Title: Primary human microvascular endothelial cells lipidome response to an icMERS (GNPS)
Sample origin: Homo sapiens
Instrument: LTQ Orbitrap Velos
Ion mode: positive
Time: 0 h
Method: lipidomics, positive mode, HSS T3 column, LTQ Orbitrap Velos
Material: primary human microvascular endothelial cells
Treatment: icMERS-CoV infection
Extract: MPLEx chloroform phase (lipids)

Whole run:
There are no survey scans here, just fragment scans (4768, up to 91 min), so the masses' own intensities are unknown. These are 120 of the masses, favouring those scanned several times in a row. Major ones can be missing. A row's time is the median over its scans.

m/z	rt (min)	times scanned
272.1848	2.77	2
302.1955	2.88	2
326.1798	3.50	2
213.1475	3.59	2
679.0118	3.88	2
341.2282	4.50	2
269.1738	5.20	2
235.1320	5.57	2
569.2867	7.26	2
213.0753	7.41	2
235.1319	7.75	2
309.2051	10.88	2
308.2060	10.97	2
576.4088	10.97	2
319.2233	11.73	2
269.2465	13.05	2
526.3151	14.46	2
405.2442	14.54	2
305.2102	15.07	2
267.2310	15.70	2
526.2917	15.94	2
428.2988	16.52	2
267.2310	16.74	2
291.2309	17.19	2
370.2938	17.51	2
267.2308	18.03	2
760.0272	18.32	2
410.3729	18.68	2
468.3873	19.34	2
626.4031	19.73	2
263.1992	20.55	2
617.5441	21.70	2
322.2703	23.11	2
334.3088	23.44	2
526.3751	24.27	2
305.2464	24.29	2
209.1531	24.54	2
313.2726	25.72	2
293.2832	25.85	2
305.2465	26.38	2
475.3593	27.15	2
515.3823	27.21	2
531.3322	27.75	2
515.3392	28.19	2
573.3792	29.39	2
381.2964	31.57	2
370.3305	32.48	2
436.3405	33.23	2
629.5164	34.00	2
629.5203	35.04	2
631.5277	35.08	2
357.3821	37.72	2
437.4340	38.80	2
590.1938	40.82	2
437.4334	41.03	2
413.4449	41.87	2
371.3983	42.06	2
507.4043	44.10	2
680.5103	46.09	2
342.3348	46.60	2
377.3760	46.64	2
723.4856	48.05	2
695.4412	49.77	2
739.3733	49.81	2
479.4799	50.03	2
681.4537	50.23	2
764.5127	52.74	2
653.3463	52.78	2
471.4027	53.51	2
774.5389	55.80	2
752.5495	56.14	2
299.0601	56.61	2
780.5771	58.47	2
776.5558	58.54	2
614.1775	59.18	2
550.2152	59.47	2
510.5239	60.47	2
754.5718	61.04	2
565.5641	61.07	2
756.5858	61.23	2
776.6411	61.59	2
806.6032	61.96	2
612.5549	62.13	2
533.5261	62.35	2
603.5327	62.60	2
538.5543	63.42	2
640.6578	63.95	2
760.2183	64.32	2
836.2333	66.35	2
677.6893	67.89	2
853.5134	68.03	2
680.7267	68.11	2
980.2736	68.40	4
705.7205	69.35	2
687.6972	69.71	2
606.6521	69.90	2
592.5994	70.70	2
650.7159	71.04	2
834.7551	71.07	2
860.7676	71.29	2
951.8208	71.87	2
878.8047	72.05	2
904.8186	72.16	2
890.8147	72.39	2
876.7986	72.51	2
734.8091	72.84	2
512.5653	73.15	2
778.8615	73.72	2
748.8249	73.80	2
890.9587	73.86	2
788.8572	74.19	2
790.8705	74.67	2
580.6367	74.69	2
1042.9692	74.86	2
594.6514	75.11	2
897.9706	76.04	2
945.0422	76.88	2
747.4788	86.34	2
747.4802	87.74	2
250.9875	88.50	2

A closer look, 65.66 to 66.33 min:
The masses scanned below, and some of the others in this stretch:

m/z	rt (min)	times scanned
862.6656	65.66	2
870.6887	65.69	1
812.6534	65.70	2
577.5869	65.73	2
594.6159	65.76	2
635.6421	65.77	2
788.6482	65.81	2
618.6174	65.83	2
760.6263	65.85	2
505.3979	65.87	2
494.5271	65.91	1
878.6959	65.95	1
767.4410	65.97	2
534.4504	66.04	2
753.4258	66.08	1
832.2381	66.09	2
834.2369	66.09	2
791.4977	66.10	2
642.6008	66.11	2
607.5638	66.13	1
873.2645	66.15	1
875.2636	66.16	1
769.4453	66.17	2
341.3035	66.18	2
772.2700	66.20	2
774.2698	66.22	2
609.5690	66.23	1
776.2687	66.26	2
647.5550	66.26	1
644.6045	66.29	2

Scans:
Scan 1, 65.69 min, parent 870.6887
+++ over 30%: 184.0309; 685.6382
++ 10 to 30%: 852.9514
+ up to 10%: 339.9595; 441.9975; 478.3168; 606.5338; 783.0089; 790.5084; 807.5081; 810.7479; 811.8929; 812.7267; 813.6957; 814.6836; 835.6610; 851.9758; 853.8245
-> Ion formula probably C50H97NO8P+. This scan alone may not settle the call.

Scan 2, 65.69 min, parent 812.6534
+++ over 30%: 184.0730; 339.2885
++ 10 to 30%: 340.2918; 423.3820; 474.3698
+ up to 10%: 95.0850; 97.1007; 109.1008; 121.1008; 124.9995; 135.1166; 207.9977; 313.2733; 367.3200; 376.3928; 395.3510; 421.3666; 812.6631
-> Ion formula probably C47H91NO7P+. Likely class: Glycerophospholipids.

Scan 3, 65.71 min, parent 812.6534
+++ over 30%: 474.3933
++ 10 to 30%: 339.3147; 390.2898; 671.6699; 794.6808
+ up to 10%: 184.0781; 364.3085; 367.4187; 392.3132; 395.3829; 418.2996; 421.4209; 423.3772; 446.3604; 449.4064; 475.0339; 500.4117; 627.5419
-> Ion formula probably C47H91NO7P+.

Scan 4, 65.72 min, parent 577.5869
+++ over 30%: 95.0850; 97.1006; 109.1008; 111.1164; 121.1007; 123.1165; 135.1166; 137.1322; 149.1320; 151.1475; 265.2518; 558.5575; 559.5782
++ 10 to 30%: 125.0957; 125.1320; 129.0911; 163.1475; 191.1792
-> Losses from the precursor: H2O to 559.5782. Likely formula C39H76O2 ([M+H]+, ion C39H77O2+).

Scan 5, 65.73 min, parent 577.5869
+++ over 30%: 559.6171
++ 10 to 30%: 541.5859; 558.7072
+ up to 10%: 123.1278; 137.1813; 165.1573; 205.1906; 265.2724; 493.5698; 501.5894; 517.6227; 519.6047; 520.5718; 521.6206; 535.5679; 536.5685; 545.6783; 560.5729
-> Ion formula probably C39H77O2+. This scan alone may not settle the call.

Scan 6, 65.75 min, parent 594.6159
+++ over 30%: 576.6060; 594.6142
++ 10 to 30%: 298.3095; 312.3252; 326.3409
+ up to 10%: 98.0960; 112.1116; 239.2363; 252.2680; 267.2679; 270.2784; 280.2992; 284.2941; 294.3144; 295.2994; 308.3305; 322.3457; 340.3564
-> Assigned product ions: 576.6060 C39H78NO+, 340.3564 C22H46NO+, 326.3409 C21H44NO+, 312.3252 C20H42NO+, 298.3095 C19H40NO+, 284.2941 C18H38NO+. Likely formula C39H79NO2 ([M+H]+, ion C39H80NO2+).

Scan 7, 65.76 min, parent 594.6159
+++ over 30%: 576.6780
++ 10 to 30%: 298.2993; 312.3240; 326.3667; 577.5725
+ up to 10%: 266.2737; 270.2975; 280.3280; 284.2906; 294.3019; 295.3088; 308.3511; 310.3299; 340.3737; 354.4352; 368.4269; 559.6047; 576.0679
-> The ion is C39H80NO2+. This scan alone may not settle the call.

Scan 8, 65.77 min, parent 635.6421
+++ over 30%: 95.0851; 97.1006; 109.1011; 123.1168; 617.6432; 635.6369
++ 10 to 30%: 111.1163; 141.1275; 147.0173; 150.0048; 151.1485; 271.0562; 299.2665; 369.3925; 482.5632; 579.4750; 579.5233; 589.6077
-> The ion is C41H83N2O2+. This ion alone may not settle the call.

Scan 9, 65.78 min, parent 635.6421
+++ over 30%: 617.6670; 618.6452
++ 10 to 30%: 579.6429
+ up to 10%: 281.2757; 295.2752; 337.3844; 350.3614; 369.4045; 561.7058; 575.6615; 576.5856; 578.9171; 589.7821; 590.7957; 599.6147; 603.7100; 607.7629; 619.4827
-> Likely inorganic or metal-containing ion.

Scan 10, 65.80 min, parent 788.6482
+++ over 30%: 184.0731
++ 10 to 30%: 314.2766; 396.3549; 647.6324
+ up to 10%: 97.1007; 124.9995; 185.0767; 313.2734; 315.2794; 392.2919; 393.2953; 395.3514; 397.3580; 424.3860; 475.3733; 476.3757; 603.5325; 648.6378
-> Assigned product ions: 647.6324 C43H83O3+, 395.3514 C25H47O3+, 313.2734 C19H37O3+, 184.0731 C5H15NO4P+. The ion is C45H91NO7P+. Likely class: Glycerophospholipids.

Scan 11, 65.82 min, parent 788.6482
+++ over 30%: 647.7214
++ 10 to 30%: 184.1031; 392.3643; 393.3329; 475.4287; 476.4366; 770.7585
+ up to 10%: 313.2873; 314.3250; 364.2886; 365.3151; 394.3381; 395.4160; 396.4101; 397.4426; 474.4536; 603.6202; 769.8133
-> The ion is C45H91NO7P+. This scan alone may not settle the call. Much of the strong signal is not assigned to this ion.

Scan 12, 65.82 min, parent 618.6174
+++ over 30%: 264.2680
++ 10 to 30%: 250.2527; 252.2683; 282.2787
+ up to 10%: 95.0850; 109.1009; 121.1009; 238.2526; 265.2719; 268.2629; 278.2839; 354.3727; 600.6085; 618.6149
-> Lipid: Cer 18:1;O2/23:0 (C41H81NO3, [M+H-H2O]+). Double-bond positions are not determined.

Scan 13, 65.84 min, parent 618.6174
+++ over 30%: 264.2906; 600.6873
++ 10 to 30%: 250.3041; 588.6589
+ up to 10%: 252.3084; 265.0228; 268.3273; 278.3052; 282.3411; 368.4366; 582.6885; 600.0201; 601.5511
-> Ion formula probably C41H80NO2+. This scan alone may not settle the call. Much of the strong signal is not assigned to this ion.

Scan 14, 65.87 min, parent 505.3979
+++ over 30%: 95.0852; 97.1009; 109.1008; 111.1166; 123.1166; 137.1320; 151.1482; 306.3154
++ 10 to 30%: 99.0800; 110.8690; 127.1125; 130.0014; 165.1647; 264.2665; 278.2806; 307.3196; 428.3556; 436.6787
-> Small ions: 151.1482 C11H19+, 137.1320 C10H17+, 123.1166 C9H15+, 109.1008 C8H13+, 95.0852 C7H11+. Candidate ion formulas, none certain: C30H53N2O4+ 0.77. The first would be C30H52N2O4 as [M+H]+.

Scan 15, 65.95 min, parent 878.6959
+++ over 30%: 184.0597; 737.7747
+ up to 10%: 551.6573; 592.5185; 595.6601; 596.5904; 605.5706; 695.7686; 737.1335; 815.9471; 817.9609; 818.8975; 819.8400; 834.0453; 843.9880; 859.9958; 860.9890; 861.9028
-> Tentatively the lipid PC 44:3 (C52H98NO8P, [M+H-H2O]+).

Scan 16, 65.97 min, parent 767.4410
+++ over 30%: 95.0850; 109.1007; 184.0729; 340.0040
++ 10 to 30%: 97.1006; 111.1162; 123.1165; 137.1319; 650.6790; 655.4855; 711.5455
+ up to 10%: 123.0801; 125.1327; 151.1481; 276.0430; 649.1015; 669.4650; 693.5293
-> Small ions: 123.1165 C9H15+, 111.1162 C8H15+, 109.1007 C8H13+, 97.1006 C7H13+, 95.0850 C7H11+.

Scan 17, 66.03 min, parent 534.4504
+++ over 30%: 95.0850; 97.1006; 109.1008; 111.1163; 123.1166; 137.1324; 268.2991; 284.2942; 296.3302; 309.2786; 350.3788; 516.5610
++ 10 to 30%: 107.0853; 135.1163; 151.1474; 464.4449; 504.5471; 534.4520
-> Small ions: 137.1324 C10H17+, 123.1166 C9H15+, 109.1008 C8H13+, 97.1006 C7H13+, 95.0850 C7H11+. Candidate ion formulas, none certain: C33H60NO4+ 0.72.

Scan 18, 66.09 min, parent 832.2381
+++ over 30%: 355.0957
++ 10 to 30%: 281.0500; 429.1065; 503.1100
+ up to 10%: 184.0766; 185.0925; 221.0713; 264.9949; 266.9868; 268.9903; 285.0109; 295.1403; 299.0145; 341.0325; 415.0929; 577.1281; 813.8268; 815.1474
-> Likely siloxane background ion. This scan alone may not settle the call.

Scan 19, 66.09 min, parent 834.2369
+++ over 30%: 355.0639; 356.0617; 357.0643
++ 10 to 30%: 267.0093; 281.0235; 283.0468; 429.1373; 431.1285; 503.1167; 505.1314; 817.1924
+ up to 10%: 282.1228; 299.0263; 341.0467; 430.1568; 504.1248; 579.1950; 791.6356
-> Likely siloxane background ion. This scan alone may not settle the call.

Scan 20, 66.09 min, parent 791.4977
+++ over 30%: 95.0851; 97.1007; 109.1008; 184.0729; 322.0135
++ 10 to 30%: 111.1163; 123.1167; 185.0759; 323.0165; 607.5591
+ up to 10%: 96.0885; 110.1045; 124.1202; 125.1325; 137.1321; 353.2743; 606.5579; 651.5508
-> Small ions: 123.1167 C9H15+, 111.1163 C8H15+, 109.1008 C8H13+, 97.1007 C7H13+, 95.0851 C7H11+.

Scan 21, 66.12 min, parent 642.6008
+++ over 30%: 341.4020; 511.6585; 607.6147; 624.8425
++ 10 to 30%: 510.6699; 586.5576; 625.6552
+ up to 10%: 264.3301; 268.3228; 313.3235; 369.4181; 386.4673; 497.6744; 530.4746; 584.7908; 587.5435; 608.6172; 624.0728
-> Ion formula probably C39H80NO5+. Much of the strong signal is not assigned to this ion.

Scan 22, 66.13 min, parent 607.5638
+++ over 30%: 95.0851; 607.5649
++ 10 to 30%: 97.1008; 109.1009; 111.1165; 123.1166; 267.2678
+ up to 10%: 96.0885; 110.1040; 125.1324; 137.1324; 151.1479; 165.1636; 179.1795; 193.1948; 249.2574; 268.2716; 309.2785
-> The ion is C39H75O4+. Likely class: Glycerolipids.

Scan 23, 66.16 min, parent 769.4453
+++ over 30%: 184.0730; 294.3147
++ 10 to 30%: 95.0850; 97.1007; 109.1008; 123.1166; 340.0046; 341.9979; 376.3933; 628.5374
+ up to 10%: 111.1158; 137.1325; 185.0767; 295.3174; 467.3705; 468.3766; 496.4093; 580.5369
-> Small ions: 137.1325 C10H17+, 123.1166 C9H15+, 109.1008 C8H13+, 97.1007 C7H13+, 95.0850 C7H11+.

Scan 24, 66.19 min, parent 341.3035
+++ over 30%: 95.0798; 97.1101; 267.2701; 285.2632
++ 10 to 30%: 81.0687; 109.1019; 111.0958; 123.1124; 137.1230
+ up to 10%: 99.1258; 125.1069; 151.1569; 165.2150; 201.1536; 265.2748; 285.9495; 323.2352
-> The ion is C21H41O3+. This scan alone may not settle the call.

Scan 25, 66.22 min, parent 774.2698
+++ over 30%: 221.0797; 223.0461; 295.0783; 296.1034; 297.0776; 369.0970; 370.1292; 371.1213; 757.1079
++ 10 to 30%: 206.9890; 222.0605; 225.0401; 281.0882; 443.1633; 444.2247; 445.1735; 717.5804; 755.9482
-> Likely siloxane background ion. This scan alone may not settle the call.

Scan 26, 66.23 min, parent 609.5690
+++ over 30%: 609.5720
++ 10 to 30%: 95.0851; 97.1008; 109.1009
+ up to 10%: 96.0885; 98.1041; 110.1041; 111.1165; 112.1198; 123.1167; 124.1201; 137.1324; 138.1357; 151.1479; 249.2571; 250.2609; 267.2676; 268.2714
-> Small ions: 123.1167 C9H15+, 111.1165 C8H15+, 109.1009 C8H13+, 97.1008 C7H13+, 95.0851 C7H11+. Candidate ion formulas, none certain: C41H73N2O+ 0.12.

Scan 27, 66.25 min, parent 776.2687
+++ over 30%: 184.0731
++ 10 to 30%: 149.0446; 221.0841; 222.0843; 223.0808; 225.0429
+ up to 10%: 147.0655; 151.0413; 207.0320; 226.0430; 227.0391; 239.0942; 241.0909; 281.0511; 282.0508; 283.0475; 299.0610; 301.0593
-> Likely siloxane background ion. This scan alone may not settle the call.

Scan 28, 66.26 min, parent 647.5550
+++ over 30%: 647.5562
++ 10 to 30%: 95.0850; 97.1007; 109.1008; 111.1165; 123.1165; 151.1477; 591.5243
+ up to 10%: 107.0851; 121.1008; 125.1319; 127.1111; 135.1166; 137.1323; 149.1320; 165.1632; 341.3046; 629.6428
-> Ion formula probably C39H76NaO5+.

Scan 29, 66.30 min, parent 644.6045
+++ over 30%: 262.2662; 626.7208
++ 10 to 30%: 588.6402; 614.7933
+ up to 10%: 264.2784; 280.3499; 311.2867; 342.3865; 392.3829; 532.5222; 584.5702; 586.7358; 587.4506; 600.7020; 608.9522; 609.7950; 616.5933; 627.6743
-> Likely inorganic or metal-containing ion.

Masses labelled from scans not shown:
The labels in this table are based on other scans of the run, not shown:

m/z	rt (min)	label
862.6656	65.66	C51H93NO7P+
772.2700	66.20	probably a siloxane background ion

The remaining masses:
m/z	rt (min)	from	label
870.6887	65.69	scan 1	tentatively C50H97NO8P+
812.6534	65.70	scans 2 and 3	tentatively C47H91NO7P+
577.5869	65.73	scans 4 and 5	probably C39H76O2 [M+H]+
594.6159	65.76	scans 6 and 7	probably C39H79NO2 [M+H]+
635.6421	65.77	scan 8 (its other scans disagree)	probably C41H83N2O2+
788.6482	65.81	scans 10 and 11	C45H91NO7P+
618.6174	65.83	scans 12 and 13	Cer 18:1;O2/23:0, C41H81NO3 [M+H-H2O]+
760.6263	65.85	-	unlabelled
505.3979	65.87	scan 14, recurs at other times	unlabelled (perhaps background, or a peak's tail)
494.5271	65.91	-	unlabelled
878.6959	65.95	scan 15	tentatively PC 44:3, C52H98NO8P [M+H-H2O]+
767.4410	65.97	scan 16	unlabelled
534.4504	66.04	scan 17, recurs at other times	unlabelled (perhaps background, or a peak's tail)
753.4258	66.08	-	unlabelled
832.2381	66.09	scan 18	probably a siloxane background ion
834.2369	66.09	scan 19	probably a siloxane background ion
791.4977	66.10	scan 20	unlabelled
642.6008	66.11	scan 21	tentatively C39H80NO5+ (the spectrum may be mixed)
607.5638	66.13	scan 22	C39H75O4+
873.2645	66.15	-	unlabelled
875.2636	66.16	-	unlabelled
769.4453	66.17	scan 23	unlabelled
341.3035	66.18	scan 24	probably C21H41O3+
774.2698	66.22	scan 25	probably a siloxane background ion
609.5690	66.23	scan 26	unlabelled
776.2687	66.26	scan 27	probably a siloxane background ion
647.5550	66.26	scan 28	tentatively C39H76NaO5+
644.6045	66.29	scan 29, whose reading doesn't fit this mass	unlabelled